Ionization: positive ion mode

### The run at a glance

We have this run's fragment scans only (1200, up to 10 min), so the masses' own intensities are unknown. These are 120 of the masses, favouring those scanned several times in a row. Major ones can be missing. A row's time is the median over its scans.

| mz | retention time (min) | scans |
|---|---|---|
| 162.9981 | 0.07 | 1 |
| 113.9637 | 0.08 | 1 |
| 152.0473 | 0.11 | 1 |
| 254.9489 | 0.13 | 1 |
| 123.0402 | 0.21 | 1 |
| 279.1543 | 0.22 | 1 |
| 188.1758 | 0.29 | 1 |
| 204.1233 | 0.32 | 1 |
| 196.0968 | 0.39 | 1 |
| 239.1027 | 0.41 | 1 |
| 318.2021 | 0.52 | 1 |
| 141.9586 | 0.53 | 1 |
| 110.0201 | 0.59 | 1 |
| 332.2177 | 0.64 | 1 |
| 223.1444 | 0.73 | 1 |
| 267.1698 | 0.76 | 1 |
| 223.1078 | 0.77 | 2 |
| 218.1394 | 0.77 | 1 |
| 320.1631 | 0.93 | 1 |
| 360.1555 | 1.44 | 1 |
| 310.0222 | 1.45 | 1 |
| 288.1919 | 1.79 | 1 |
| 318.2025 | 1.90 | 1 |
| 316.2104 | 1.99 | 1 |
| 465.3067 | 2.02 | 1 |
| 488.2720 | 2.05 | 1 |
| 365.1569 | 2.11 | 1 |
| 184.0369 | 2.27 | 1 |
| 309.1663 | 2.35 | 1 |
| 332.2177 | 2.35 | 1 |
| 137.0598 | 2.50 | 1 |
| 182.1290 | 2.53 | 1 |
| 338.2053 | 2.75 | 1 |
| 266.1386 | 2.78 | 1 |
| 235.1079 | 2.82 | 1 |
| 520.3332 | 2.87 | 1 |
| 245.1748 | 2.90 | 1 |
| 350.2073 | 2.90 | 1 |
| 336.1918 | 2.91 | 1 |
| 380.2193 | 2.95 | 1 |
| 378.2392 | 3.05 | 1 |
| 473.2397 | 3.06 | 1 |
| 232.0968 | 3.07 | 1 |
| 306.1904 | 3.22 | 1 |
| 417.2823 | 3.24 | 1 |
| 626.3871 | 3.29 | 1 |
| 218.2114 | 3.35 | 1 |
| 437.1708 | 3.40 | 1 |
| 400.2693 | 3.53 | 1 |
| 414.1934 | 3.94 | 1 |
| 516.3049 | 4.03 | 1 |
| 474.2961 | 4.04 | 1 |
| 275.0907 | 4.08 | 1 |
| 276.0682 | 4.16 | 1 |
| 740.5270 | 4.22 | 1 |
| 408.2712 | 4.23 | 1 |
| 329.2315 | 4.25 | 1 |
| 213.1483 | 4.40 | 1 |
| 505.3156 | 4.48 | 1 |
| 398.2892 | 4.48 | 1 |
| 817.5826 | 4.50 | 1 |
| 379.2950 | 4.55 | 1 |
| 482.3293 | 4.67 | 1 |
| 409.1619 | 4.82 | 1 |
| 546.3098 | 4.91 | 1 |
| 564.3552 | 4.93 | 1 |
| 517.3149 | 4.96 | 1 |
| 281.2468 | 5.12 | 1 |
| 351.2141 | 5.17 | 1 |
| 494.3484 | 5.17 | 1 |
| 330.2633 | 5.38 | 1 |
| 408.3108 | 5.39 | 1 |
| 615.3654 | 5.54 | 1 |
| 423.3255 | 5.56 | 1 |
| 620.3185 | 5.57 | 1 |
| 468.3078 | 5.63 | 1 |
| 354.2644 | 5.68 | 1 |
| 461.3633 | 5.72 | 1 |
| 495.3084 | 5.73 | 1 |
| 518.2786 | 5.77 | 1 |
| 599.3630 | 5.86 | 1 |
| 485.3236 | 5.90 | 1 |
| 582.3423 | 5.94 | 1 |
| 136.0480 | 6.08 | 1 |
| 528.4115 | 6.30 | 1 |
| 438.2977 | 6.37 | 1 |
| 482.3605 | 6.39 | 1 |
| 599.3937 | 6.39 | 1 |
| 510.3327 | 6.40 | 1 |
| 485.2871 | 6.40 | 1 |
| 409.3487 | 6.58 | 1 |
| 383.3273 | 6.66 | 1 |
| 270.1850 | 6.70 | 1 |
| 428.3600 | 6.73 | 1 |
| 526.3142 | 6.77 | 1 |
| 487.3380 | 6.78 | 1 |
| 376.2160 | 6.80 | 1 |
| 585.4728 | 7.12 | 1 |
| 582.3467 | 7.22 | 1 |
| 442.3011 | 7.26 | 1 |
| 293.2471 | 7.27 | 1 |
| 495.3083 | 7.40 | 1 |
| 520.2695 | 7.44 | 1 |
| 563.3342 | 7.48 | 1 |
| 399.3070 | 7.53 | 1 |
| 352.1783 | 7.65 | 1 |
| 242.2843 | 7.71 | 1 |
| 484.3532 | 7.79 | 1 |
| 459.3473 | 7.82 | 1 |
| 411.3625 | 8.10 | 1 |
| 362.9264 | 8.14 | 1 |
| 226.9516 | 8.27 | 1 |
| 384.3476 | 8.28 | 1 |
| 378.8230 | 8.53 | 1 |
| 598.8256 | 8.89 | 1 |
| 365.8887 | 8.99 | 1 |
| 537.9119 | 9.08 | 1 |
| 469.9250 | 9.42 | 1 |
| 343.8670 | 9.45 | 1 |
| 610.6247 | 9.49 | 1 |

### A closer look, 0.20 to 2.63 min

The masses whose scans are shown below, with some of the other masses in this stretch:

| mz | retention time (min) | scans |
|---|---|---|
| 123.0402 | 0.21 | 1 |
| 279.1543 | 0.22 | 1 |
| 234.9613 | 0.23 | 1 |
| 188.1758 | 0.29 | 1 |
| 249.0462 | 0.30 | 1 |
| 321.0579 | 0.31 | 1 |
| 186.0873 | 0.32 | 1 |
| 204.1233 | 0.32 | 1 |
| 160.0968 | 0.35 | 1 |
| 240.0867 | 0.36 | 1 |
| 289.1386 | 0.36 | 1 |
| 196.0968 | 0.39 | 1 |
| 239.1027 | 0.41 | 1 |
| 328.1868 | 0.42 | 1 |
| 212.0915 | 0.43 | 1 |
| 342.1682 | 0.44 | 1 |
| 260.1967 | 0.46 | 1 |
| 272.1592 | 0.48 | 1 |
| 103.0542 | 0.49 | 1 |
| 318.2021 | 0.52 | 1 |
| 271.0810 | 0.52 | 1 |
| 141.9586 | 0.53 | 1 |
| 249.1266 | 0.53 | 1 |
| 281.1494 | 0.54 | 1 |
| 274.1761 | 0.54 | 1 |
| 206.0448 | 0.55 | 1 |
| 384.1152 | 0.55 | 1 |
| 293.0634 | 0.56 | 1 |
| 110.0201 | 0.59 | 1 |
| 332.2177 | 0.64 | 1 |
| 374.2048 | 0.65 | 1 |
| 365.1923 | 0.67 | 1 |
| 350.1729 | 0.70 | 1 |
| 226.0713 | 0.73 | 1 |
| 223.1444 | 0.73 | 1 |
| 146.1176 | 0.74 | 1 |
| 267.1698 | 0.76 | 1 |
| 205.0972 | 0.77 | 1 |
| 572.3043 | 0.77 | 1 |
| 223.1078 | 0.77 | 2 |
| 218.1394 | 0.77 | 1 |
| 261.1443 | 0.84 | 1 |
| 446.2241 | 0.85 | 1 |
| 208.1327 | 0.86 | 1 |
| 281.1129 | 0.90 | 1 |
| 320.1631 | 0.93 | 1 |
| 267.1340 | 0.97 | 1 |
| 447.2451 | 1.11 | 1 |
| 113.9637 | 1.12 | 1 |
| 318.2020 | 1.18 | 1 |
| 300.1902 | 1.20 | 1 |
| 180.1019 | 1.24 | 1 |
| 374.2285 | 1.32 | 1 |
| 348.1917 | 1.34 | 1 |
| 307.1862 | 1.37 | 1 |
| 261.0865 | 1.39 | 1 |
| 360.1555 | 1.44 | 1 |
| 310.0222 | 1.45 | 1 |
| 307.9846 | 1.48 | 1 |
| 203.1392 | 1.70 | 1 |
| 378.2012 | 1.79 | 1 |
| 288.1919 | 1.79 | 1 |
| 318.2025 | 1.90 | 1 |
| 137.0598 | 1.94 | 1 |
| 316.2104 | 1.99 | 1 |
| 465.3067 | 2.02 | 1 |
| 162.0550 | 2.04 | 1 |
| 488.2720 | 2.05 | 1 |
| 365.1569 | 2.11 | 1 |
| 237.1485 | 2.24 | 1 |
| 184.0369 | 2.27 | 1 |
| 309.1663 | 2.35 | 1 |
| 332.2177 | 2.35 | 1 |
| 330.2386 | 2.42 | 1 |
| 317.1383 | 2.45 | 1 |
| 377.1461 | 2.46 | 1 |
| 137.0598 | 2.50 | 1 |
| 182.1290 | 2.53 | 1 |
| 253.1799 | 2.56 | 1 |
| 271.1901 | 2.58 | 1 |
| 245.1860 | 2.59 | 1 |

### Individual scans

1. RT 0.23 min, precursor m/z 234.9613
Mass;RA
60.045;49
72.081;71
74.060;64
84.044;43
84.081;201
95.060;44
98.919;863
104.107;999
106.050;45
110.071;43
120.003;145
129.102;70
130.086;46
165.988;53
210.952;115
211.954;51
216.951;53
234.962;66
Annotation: Unknown.

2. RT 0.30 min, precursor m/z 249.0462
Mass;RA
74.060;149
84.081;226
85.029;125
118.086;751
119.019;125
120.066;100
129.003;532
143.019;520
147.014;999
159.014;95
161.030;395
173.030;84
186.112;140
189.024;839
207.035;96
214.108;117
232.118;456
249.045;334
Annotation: Precursor loses C2H4O2 to 189.024.

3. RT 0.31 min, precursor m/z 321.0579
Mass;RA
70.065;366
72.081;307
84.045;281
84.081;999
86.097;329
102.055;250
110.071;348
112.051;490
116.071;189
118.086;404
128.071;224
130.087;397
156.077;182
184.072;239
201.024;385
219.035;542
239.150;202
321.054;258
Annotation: By mass alone: 130.087 C6H12NO2+, 128.071 C6H10NO2+, 118.086 C5H12NO2+, 116.071 C5H10NO2+, 112.051 C4H6N3O+, 110.071 C5H8N3+, 102.055 C4H8NO2+, 86.097 C5H12N+, 84.081 C5H10N+, 84.045 C4H6NO+, 72.081 C4H10N+, 70.065 C4H8N+. Commonly read as 110.071 (histidine immonium), 84.081 (lysine or pipecolate immonium), 84.045 (glutamate or glutamine fragment), though other structures fit.

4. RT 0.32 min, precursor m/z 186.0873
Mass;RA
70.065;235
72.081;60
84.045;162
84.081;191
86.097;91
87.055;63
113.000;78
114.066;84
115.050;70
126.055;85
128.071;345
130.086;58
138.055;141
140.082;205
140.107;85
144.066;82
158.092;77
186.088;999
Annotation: Composition C7H12N3O3+; not identified further.
Peaks: 70.065 = C4H8N+; 72.081 = C4H10N+; 84.045 = C4H6NO+; 84.081 = C5H10N+; 86.097 = C5H12N+ loss of C2N2O3; 87.055 = C3H7N2O+ loss of C4H5NO2; 114.066 = C4H8N3O+ loss of C3H4O2; 115.050 = C4H7N2O2+ loss of C3H5NO; 126.055 = C6H8NO2+ loss of CH4N2O; 128.071 = C6H10NO2+ loss of CH2N2O; 130.086 = C6H12NO2+ loss of CN2O; 140.082 = C6H10N3O+ loss of CH2O2; 144.066 = C6H10NO3+ loss of CH2N2; 158.092 = C6H12N3O2+ loss of CO; 186.088 = C7H12N3O3+ (precursor)

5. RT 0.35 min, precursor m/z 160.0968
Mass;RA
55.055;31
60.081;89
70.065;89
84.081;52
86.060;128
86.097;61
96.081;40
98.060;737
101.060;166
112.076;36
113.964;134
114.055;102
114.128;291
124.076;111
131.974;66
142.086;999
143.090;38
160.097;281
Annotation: C7H14NO3+; most likely C7H13NO3 as [M+H]+. No structure assigned.
Peaks: 60.081 = C3H10N+; 70.065 = C4H8N+ loss of C3H6O3; 84.081 = C5H10N+ loss of C2H4O3; 86.060 = C4H8NO+ loss of C3H6O2; 86.097 = C5H12N+ loss of C2H2O3; 96.081 = C6H10N+ loss of CH2O2 + H2O; 98.060 = C5H8NO+ loss of C2H6O2; 101.060 = C5H9O2+ loss of C2H5NO; 114.055 = C5H8NO2+ loss of C2H6O; 124.076 = C7H10NO+ loss of 2 H2O; 142.086 = C7H12NO2+ loss of H2O; 160.097 = C7H14NO3+ (precursor)
Structure candidates for C7H13NO3 [M+H]+, most likely first: 0.12 1-(2,3-dihydroxypropyl)pyrrolidin-2-one, O=C1CCCN1CC(O)CO (in silico); 0.88 something else

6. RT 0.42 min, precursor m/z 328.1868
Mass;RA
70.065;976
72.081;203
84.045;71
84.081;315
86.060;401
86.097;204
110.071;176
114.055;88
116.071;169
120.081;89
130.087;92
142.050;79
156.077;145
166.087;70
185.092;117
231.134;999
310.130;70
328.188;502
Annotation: C15H26N3O5+; most likely C15H25N3O5 as [M+H]+. No structure assigned. Likely class: Carboxylic acids and derivatives.
Peaks: 70.065 = C4H8N+; 72.081 = C4H10N+; 84.045 = C4H6NO+; 84.081 = C5H10N+; 86.060 = C4H8NO+; 86.097 = C5H12N+; 110.071 = C5H8N3+; 114.055 = C5H8NO2+; 116.071 = C5H10NO2+; 120.081 = C8H10N+; 130.087 = C6H12NO2+; 142.050 = C6H8NO3+; 156.077 = C6H10N3O2+; 166.087 = C9H12NO2+; 185.092 = C8H13N2O3+; 231.134 = C10H19N2O4+ loss of C5H7NO; 328.188 = C15H26N3O5+ (precursor)
Structure candidates for C15H25N3O5 [M+H]+, most likely first: 0.20 CC(C)C(NC(=O)C1CC(O)CN1C(=O)C1CCCN1)C(=O)O (in silico); 0.80 something else

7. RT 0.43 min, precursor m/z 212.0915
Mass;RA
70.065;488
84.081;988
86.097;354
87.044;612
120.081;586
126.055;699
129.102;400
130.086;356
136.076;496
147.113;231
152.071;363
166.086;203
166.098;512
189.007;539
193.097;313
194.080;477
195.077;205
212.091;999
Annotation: Composition C10H14NO4+; not identified further.
Peaks: 70.065 = C4H8N+; 84.081 = C5H10N+; 87.044 = C4H7O2+; 120.081 = C8H10N+ loss of C2H4O4; 126.055 = C6H8NO2+ loss of C4H6O2; 130.086 = C6H12NO2+ loss of C4H2O2; 136.076 = C8H10NO+ loss of C2H4O3; 152.071 = C8H10NO2+ loss of C2H4O2; 166.086 = C9H12NO2+ loss of CH2O2; 212.091 = C10H14NO4+ (precursor)

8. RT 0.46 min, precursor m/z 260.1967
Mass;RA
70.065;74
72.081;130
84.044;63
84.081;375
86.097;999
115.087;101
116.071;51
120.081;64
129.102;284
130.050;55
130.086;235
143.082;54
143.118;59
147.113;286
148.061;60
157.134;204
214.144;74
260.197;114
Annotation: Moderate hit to Lysyl-Isoleucine, CCC(C)C(NC(=O)C(N)CCCCN)C(=O)O; C12H25N3O3 as [M+H]+. The formula is firmer than the structure. The spectrum does not separate it from isoleucyl-lysine (CCC(C)C(N)C(=O)NC(CCCCN)C(=O)O).
Peaks: 70.065 = C4H8N+; 72.081 = C4H10N+; 84.044 = C4H6NO+; 84.081 = C5H10N+; 86.097 = C5H12N+; 116.071 = C5H10NO2+; 129.102 = C6H13N2O+; 130.050 = C5H8NO3+; 130.086 = C6H12NO2+; 143.118 = C7H15N2O+; 147.113 = C6H15N2O2+; 260.197 = C12H26N3O3+ (precursor)

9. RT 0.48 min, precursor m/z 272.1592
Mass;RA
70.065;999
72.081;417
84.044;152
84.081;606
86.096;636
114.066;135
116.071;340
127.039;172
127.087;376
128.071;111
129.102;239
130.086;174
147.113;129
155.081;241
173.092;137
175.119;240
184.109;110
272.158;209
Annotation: C12H22N3O4+; most likely C12H21N3O4 as [M+H]+. No structure assigned.
Peaks: 70.065 = C4H8N+; 72.081 = C4H10N+; 84.044 = C4H6NO+; 84.081 = C5H10N+; 86.096 = C5H12N+; 114.066 = C4H8N3O+; 116.071 = C5H10NO2+; 127.039 = C6H7O3+; 127.087 = C6H11N2O+; 128.071 = C6H10NO2+; 129.102 = C6H13N2O+; 130.086 = C6H12NO2+; 147.113 = C6H15N2O2+; 155.081 = C7H11N2O2+; 173.092 = C7H13N2O3+ loss of C5H9NO; 184.109 = C8H14N3O2+ loss of C4H8O2; 272.158 = C12H22N3O4+ (precursor)

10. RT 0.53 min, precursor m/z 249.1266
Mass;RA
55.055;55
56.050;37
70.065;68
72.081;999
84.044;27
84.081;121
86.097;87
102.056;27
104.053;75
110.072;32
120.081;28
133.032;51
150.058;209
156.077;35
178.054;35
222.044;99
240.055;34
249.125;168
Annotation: C10H20N2O3S, [M+H]+: CSCCC(NC(=O)C(N)C(C)C)C(=O)O or an isomer (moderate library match).
Peaks: 55.055 = C4H7+; 56.050 = C3H6N+; 70.065 = C4H8N+; 72.081 = C4H10N+; 84.044 = C4H6NO+; 84.081 = C5H10N+; 86.097 = C5H12N+; 102.056 = C4H8NO2+; 104.053 = C4H10NS+; 133.032 = C5H9O2S+; 150.058 = C5H12NO2S+ loss of C5H9NO; 249.125 = C10H21N2O3S+ (precursor)

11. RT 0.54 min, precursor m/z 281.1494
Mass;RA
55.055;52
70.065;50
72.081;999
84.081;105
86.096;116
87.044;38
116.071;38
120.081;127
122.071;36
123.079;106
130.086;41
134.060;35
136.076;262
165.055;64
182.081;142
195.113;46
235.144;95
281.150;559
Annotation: C14H21N2O4+; most likely C14H20N2O4 as [M+H]+. No structure assigned. Likely class: Carboxylic acids and derivatives.
Peaks: 55.055 = C4H7+; 70.065 = C4H8N+; 72.081 = C4H10N+; 84.081 = C5H10N+; 86.096 = C5H12N+; 120.081 = C8H10N+; 130.086 = C6H12NO2+; 136.076 = C8H10NO+; 165.055 = C9H9O3+; 182.081 = C9H12NO3+ loss of C5H9NO; 195.113 = C10H15N2O2+ loss of C4H6O2; 235.144 = C13H19N2O2+ loss of CH2O2; 281.150 = C14H21N2O4+ (precursor)
Structure candidates for C14H20N2O4 [M+H]+, most likely first: 0.17 Val-Tyr, CC(C)C(N)C(=O)NC(Cc1ccc(O)cc1)C(=O)O; 0.04 Tyrosyl-Valine, CC(C)C(NC(=O)C(N)Cc1ccc(O)cc1)C(=O)O; 0.79 something else

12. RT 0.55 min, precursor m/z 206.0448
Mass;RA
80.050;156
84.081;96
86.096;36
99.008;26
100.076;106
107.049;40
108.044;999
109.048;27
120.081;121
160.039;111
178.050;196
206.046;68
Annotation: Composition C10H8NO4+; not identified further.
Peaks: 107.049 = C7H7O+ loss of C3HNO3; 108.044 = C6H6NO+ loss of C4H2O3; 160.039 = C9H6NO2+ loss of CH2O2; 178.050 = C9H8NO3+ loss of CO; 206.046 = C10H8NO4+ (precursor)

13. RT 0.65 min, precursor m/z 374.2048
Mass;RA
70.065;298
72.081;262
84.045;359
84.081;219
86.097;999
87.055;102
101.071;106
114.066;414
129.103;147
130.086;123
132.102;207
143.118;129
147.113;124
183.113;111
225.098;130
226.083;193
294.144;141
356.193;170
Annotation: C15H28N5O6+; most likely C15H27N5O6 as [M+H]+. No structure assigned.
Peaks: 70.065 = C4H8N+; 72.081 = C4H10N+; 84.045 = C4H6NO+; 84.081 = C5H10N+; 86.097 = C5H12N+; 87.055 = C3H7N2O+; 101.071 = C4H9N2O+; 114.066 = C4H8N3O+; 129.103 = C6H13N2O+; 130.086 = C6H12NO2+; 132.102 = C6H14NO2+; 143.118 = C7H15N2O+; 147.113 = C6H15N2O2+; 183.113 = C9H15N2O2+; 225.098 = C9H13N4O3+; 226.083 = C9H12N3O4+; 294.144 = C14H20N3O4+; 356.193 = C15H26N5O5+ loss of H2O

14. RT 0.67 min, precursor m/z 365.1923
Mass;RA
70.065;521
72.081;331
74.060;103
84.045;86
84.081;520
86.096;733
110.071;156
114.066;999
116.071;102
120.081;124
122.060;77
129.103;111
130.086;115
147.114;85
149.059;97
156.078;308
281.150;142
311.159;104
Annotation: By mass alone: 130.086 C6H12NO2+, 129.103 C6H13N2O+, 122.060 C7H8NO+, 120.081 C8H10N+, 116.071 C5H10NO2+, 114.066 C4H8N3O+, 110.071 C5H8N3+, 86.096 C5H12N+, 84.081 C5H10N+, 84.045 C4H6NO+, 74.060 C3H8NO+, 72.081 C4H10N+, 70.065 C4H8N+. Commonly read as 110.071 (histidine immonium), 86.096 (leucine or isoleucine immonium), 84.081 (lysine or pipecolate immonium), though other structures fit.

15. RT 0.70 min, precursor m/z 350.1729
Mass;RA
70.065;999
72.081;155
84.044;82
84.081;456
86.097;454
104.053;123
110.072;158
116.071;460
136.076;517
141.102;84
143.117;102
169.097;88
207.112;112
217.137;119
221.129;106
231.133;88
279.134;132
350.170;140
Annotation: C17H24N3O5+; most likely C17H23N3O5 as [M+H]+. No structure assigned.
Peaks: 70.065 = C4H8N+; 72.081 = C4H10N+; 84.044 = C4H6NO+; 84.081 = C5H10N+; 86.097 = C5H12N+; 110.072 = C5H8N3+; 116.071 = C5H10NO2+; 136.076 = C8H10NO+; 141.102 = C7H13N2O+; 143.117 = C7H15N2O+; 169.097 = C8H13N2O2+; 221.129 = C12H17N2O2+; 279.134 = C14H19N2O4+ loss of C3H5NO; 350.170 = C17H24N3O5+ (precursor)
Structure candidates for C17H23N3O5 [M+H]+, most likely first: 0.11 Ala-Tyr-Pro, CC(N)C(=O)NC(Cc1ccc(O)cc1)C(=O)N1CCCC1C(=O)O; 0.09 Tyr-Ala-Pro, CC(NC(=O)C(N)Cc1ccc(O)cc1)C(=O)N1CCCC1C(=O)O; 0.80 something else

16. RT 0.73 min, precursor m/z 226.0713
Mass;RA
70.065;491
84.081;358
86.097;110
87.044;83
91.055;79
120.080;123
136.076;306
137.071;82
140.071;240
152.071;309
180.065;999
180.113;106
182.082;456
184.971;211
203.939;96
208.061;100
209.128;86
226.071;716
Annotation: C10H12NO5+; most likely C10H11NO5 as [M+H]+. No structure assigned.
Peaks: 70.065 = C4H8N+; 87.044 = C4H7O2+; 91.055 = C7H7+; 120.080 = C8H10N+; 136.076 = C8H10NO+ loss of C2H2O4; 140.071 = C7H10NO2+ loss of C3H2O3; 152.071 = C8H10NO2+ loss of C2H2O3; 180.065 = C9H10NO3+ loss of CH2O2; 182.082 = C9H12NO3+ loss of CO2; 208.061 = C10H10NO4+ loss of H2O; 226.071 = C10H12NO5+ (precursor)

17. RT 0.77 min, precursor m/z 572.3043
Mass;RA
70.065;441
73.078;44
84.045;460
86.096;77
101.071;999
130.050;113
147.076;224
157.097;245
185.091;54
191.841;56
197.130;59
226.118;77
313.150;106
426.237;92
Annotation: C24H42N7O9+; most likely C24H41N7O9 as [M+H]+. No structure assigned.
Peaks: 70.065 = C4H8N+; 84.045 = C4H6NO+; 86.096 = C5H12N+; 101.071 = C4H9N2O+; 130.050 = C5H8NO3+; 147.076 = C5H11N2O3+; 157.097 = C7H13N2O2+; 226.118 = C10H16N3O3+

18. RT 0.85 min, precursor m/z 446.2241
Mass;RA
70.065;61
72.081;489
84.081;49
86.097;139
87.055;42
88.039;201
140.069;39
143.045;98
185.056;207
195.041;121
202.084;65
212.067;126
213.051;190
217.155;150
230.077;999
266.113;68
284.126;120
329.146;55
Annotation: C18H32N5O8+; most likely C18H31N5O8 as [M+H]+. No structure assigned.
Peaks: 70.065 = C4H8N+; 72.081 = C4H10N+; 84.081 = C5H10N+; 86.097 = C5H12N+; 87.055 = C3H7N2O+; 88.039 = C3H6NO2+; 143.045 = C5H7N2O3+; 185.056 = C7H9N2O4+; 195.041 = C8H7N2O4+; 212.067 = C8H10N3O4+; 213.051 = C8H9N2O5+; 217.155 = C10H21N2O3+; 230.077 = C8H12N3O5+; 266.113 = C12H16N3O4+; 329.146 = C13H21N4O6+
Structure candidates for C18H31N5O8 [M+H]+, most likely first: 0.18 CC(C)C(NC(=O)C(NC(=O)C(CC(N)=O)NC(=O)C(N)CC(=O)O)C(C)C)C(=O)O (in silico); 0.82 something else

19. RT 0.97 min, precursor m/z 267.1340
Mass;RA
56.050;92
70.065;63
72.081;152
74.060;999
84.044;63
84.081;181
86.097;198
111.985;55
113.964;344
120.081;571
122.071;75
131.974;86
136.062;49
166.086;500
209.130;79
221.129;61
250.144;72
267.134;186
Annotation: Formula C13H18N2O4, ion [M+H]+. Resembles H-Thr-Phe-OH (CC(O)C(N)C(=O)NC(Cc1ccccc1)C(=O)O) but not peak for peak; possibly an isomer.
Peaks: 56.050 = C3H6N+; 70.065 = C4H8N+; 72.081 = C4H10N+; 74.060 = C3H8NO+; 84.044 = C4H6NO+; 84.081 = C5H10N+; 86.097 = C5H12N+; 120.081 = C8H10N+; 166.086 = C9H12NO2+; 221.129 = C12H17N2O2+ loss of CH2O2; 267.134 = C13H19N2O4+ (precursor)

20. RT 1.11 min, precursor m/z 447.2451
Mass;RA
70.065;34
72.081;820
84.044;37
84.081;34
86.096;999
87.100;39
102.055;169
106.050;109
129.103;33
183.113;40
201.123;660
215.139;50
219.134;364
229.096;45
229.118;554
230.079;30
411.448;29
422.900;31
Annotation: C19H35N4O8+; most likely C19H34N4O8 as [M+H]+. No structure assigned.
Peaks: 72.081 = C4H10N+; 86.096 = C5H12N+; 102.055 = C4H8NO2+; 106.050 = C3H8NO3+; 183.113 = C9H15N2O2+; 201.123 = C9H17N2O3+; 215.139 = C10H19N2O3+; 219.134 = C9H19N2O4+; 229.118 = C10H17N2O4+
Structure candidates for C19H34N4O8 [M+H]+, most likely first: 0.16 CCC(C)C(NC(=O)C(CCC(=O)O)NC(=O)C(N)C(C)C)C(=O)NC(CO)C(=O)O (in silico); 0.84 something else

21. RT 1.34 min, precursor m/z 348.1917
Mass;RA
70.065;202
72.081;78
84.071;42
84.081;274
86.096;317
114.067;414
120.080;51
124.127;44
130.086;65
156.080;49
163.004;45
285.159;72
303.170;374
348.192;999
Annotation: Composition C18H26N3O4+; not identified further. This ion alone may not settle the call.
Peaks: 70.065 = C4H8N+; 72.081 = C4H10N+; 84.081 = C5H10N+; 86.096 = C5H12N+; 114.067 = C4H8N3O+; 120.080 = C8H10N+; 130.086 = C6H12NO2+; 156.080 = C11H10N+; 285.159 = C17H21N2O2+ loss of CH5NO2; 303.170 = C17H23N2O3+ loss of CH3NO; 348.192 = C18H26N3O4+ (precursor)

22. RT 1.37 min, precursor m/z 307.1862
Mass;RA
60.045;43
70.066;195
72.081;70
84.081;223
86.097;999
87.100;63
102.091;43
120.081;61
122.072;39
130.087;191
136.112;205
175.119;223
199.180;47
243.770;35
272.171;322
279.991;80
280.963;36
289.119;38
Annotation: By mass alone: 130.087 C6H12NO2+, 86.097 C5H12N+, 84.081 C5H10N+, 72.081 C4H10N+, 70.066 C4H8N+. Commonly read as 86.097 (leucine or isoleucine immonium), 84.081 (lysine or pipecolate immonium), 70.066 (proline immonium), though other structures fit.

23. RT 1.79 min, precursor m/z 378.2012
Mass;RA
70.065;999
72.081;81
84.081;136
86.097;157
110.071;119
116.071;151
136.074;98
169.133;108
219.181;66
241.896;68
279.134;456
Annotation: Tentatively Val-Pro-Tyr, CC(C)C(N)C(=O)N1CCCC1C(=O)NC(Cc1ccc(O)cc1)C(=O)O or a related isomer (C19H27N3O5, [M+H]+). A better scan would help confirm this.
Peaks: 70.065 = C4H8N+; 72.081 = C4H10N+; 84.081 = C5H10N+; 86.097 = C5H12N+; 110.071 = C5H8N3+; 116.071 = C5H10NO2+; 169.133 = C9H17N2O+; 279.134 = C14H19N2O4+ loss of C5H9NO

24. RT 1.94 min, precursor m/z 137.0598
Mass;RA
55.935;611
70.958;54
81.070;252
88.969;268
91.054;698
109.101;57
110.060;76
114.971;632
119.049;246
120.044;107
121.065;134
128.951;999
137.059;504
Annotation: Composition C8H9O2+; not identified further. A better scan would help confirm this.

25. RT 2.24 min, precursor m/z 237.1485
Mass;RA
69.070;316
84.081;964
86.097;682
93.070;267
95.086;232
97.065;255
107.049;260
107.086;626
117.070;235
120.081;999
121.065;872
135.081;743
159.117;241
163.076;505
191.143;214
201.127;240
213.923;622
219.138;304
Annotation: Precursor loses H2O to 219.138, 2 H2O to 201.127, CH2O2 to 191.143. By mass alone: 159.117 C12H15+, 135.081 C9H11O+, 121.065 C8H9O+, 117.070 C9H9+, 107.086 C8H11+, 107.049 C7H7O+, 97.065 C6H9O+, 95.086 C7H11+, 93.070 C7H9+, 86.097 C5H12N+, 84.081 C5H10N+, 69.070 C5H9+. Commonly read as 86.097 (leucine or isoleucine immonium), 84.081 (lysine or pipecolate immonium), though other structures fit.

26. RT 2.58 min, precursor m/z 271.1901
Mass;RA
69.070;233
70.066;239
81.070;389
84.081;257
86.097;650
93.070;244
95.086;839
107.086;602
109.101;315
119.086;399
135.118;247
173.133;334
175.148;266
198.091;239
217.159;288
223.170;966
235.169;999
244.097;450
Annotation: Precursor loses 2 H2O to 235.169, 3 H2O to 217.159. By mass alone: 135.118 C10H15+, 109.101 C8H13+, 107.086 C8H11+, 95.086 C7H11+, 93.070 C7H9+, 86.097 C5H12N+, 84.081 C5H10N+, 81.070 C6H9+, 70.066 C4H8N+, 69.070 C5H9+. Commonly read as 86.097 (leucine or isoleucine immonium), 84.081 (lysine or pipecolate immonium), 70.066 (proline immonium), though other structures fit.

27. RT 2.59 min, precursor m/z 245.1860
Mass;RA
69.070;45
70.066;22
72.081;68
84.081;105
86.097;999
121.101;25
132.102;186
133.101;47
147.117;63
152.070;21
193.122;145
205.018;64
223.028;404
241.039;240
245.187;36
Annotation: Tentatively H-Leu-Ile-OH, CCC(C)C(NC(=O)C(N)CC(C)C)C(=O)O or a related isomer (C12H24N2O3, [M+H]+).
Peaks: 69.070 = C5H9+; 72.081 = C4H10N+; 84.081 = C5H10N+; 86.097 = C5H12N+; 132.102 = C6H14NO2+; 133.101 = C10H13+; 147.117 = C11H15+; 245.187 = C12H25N2O3+ (precursor)

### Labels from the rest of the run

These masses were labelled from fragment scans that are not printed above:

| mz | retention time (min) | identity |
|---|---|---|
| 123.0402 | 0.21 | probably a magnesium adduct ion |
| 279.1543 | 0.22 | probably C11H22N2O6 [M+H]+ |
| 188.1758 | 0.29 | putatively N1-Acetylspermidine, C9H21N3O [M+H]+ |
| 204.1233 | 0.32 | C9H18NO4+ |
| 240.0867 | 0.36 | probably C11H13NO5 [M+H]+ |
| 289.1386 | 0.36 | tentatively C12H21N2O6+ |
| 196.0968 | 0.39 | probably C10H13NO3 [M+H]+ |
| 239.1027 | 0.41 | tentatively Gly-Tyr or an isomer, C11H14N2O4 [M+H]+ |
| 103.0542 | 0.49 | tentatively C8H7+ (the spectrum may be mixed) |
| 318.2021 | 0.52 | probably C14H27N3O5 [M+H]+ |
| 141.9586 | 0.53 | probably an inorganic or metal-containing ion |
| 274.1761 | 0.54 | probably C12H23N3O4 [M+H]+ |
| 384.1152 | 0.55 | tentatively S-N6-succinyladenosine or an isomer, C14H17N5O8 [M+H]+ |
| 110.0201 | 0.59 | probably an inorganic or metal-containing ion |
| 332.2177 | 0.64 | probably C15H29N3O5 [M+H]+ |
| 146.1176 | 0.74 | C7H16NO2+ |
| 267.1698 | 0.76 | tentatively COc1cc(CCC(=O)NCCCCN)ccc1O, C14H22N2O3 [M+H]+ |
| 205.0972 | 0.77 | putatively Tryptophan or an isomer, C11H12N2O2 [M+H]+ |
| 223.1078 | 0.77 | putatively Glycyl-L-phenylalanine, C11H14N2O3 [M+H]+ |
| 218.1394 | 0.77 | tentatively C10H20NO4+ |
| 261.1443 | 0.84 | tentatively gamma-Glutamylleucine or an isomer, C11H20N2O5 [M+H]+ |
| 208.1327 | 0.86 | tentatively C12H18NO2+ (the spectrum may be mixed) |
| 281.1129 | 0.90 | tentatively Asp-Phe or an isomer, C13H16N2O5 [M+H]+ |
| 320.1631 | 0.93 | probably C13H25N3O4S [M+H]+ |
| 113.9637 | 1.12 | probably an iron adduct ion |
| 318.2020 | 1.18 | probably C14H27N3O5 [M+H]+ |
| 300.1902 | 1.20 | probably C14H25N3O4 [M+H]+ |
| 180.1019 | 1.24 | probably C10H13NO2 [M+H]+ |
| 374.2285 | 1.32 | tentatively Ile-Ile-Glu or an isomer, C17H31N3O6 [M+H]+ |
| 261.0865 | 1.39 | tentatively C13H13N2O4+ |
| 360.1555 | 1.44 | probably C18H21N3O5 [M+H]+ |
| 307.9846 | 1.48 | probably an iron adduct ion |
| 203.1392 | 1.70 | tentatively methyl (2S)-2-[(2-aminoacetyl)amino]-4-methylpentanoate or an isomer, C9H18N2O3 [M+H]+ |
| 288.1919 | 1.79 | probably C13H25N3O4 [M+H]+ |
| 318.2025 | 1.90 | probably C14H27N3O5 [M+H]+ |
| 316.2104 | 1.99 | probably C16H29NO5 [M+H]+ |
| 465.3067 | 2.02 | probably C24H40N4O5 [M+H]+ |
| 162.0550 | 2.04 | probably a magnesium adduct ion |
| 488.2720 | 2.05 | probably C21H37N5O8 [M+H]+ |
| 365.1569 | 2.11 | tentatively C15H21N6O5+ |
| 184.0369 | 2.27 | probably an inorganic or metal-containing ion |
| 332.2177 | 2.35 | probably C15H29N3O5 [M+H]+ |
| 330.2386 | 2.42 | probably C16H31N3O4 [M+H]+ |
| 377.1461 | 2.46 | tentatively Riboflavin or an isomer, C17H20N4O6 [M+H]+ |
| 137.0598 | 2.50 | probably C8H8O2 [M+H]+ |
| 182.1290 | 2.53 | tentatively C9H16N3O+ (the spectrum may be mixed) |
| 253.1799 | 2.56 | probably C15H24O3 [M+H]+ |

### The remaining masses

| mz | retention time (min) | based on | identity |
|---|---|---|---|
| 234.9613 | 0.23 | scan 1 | no label |
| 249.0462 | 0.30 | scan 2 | no label |
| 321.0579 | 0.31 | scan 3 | no label |
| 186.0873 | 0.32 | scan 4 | C7H12N3O3+ |
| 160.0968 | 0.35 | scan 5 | probably C7H13NO3 [M+H]+ |
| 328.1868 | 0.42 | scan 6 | probably C15H25N3O5 [M+H]+ |
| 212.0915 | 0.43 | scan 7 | C10H14NO4+ |
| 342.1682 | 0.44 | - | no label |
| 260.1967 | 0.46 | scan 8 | tentatively Lysyl-Isoleucine or an isomer, C12H25N3O3 [M+H]+ |
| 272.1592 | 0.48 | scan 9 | probably C12H21N3O4 [M+H]+ |
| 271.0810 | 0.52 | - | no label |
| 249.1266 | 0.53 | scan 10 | tentatively CSCCC(NC(=O)C(N)C(C)C)C(=O)O or an isomer, C10H20N2O3S [M+H]+ |
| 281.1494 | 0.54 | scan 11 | probably C14H20N2O4 [M+H]+ |
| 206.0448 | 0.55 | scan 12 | C10H8NO4+ |
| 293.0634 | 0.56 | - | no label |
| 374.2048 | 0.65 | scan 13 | probably C15H27N5O6 [M+H]+ |
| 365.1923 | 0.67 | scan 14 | no label |
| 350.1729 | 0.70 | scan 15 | probably C17H23N3O5 [M+H]+ |
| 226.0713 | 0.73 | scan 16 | probably C10H11NO5 [M+H]+ |
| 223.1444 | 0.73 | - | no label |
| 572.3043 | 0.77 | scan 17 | probably C24H41N7O9 [M+H]+ |
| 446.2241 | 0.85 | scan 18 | probably C18H31N5O8 [M+H]+ |
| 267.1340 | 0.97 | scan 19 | tentatively H-Thr-Phe-OH or an isomer, C13H18N2O4 [M+H]+ |
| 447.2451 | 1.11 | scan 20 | probably C19H34N4O8 [M+H]+ |
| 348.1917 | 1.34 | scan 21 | probably C18H26N3O4+ |
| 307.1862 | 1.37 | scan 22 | no label |
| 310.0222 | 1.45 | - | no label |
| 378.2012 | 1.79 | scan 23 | tentatively Val-Pro-Tyr or an isomer, C19H27N3O5 [M+H]+ |
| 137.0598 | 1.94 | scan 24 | probably C8H9O2+ |
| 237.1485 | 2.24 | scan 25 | no label |
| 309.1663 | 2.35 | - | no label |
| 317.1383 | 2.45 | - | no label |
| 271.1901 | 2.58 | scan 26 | no label |
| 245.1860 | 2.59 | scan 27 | tentatively H-Leu-Ile-OH or an isomer, C12H24N2O3 [M+H]+ |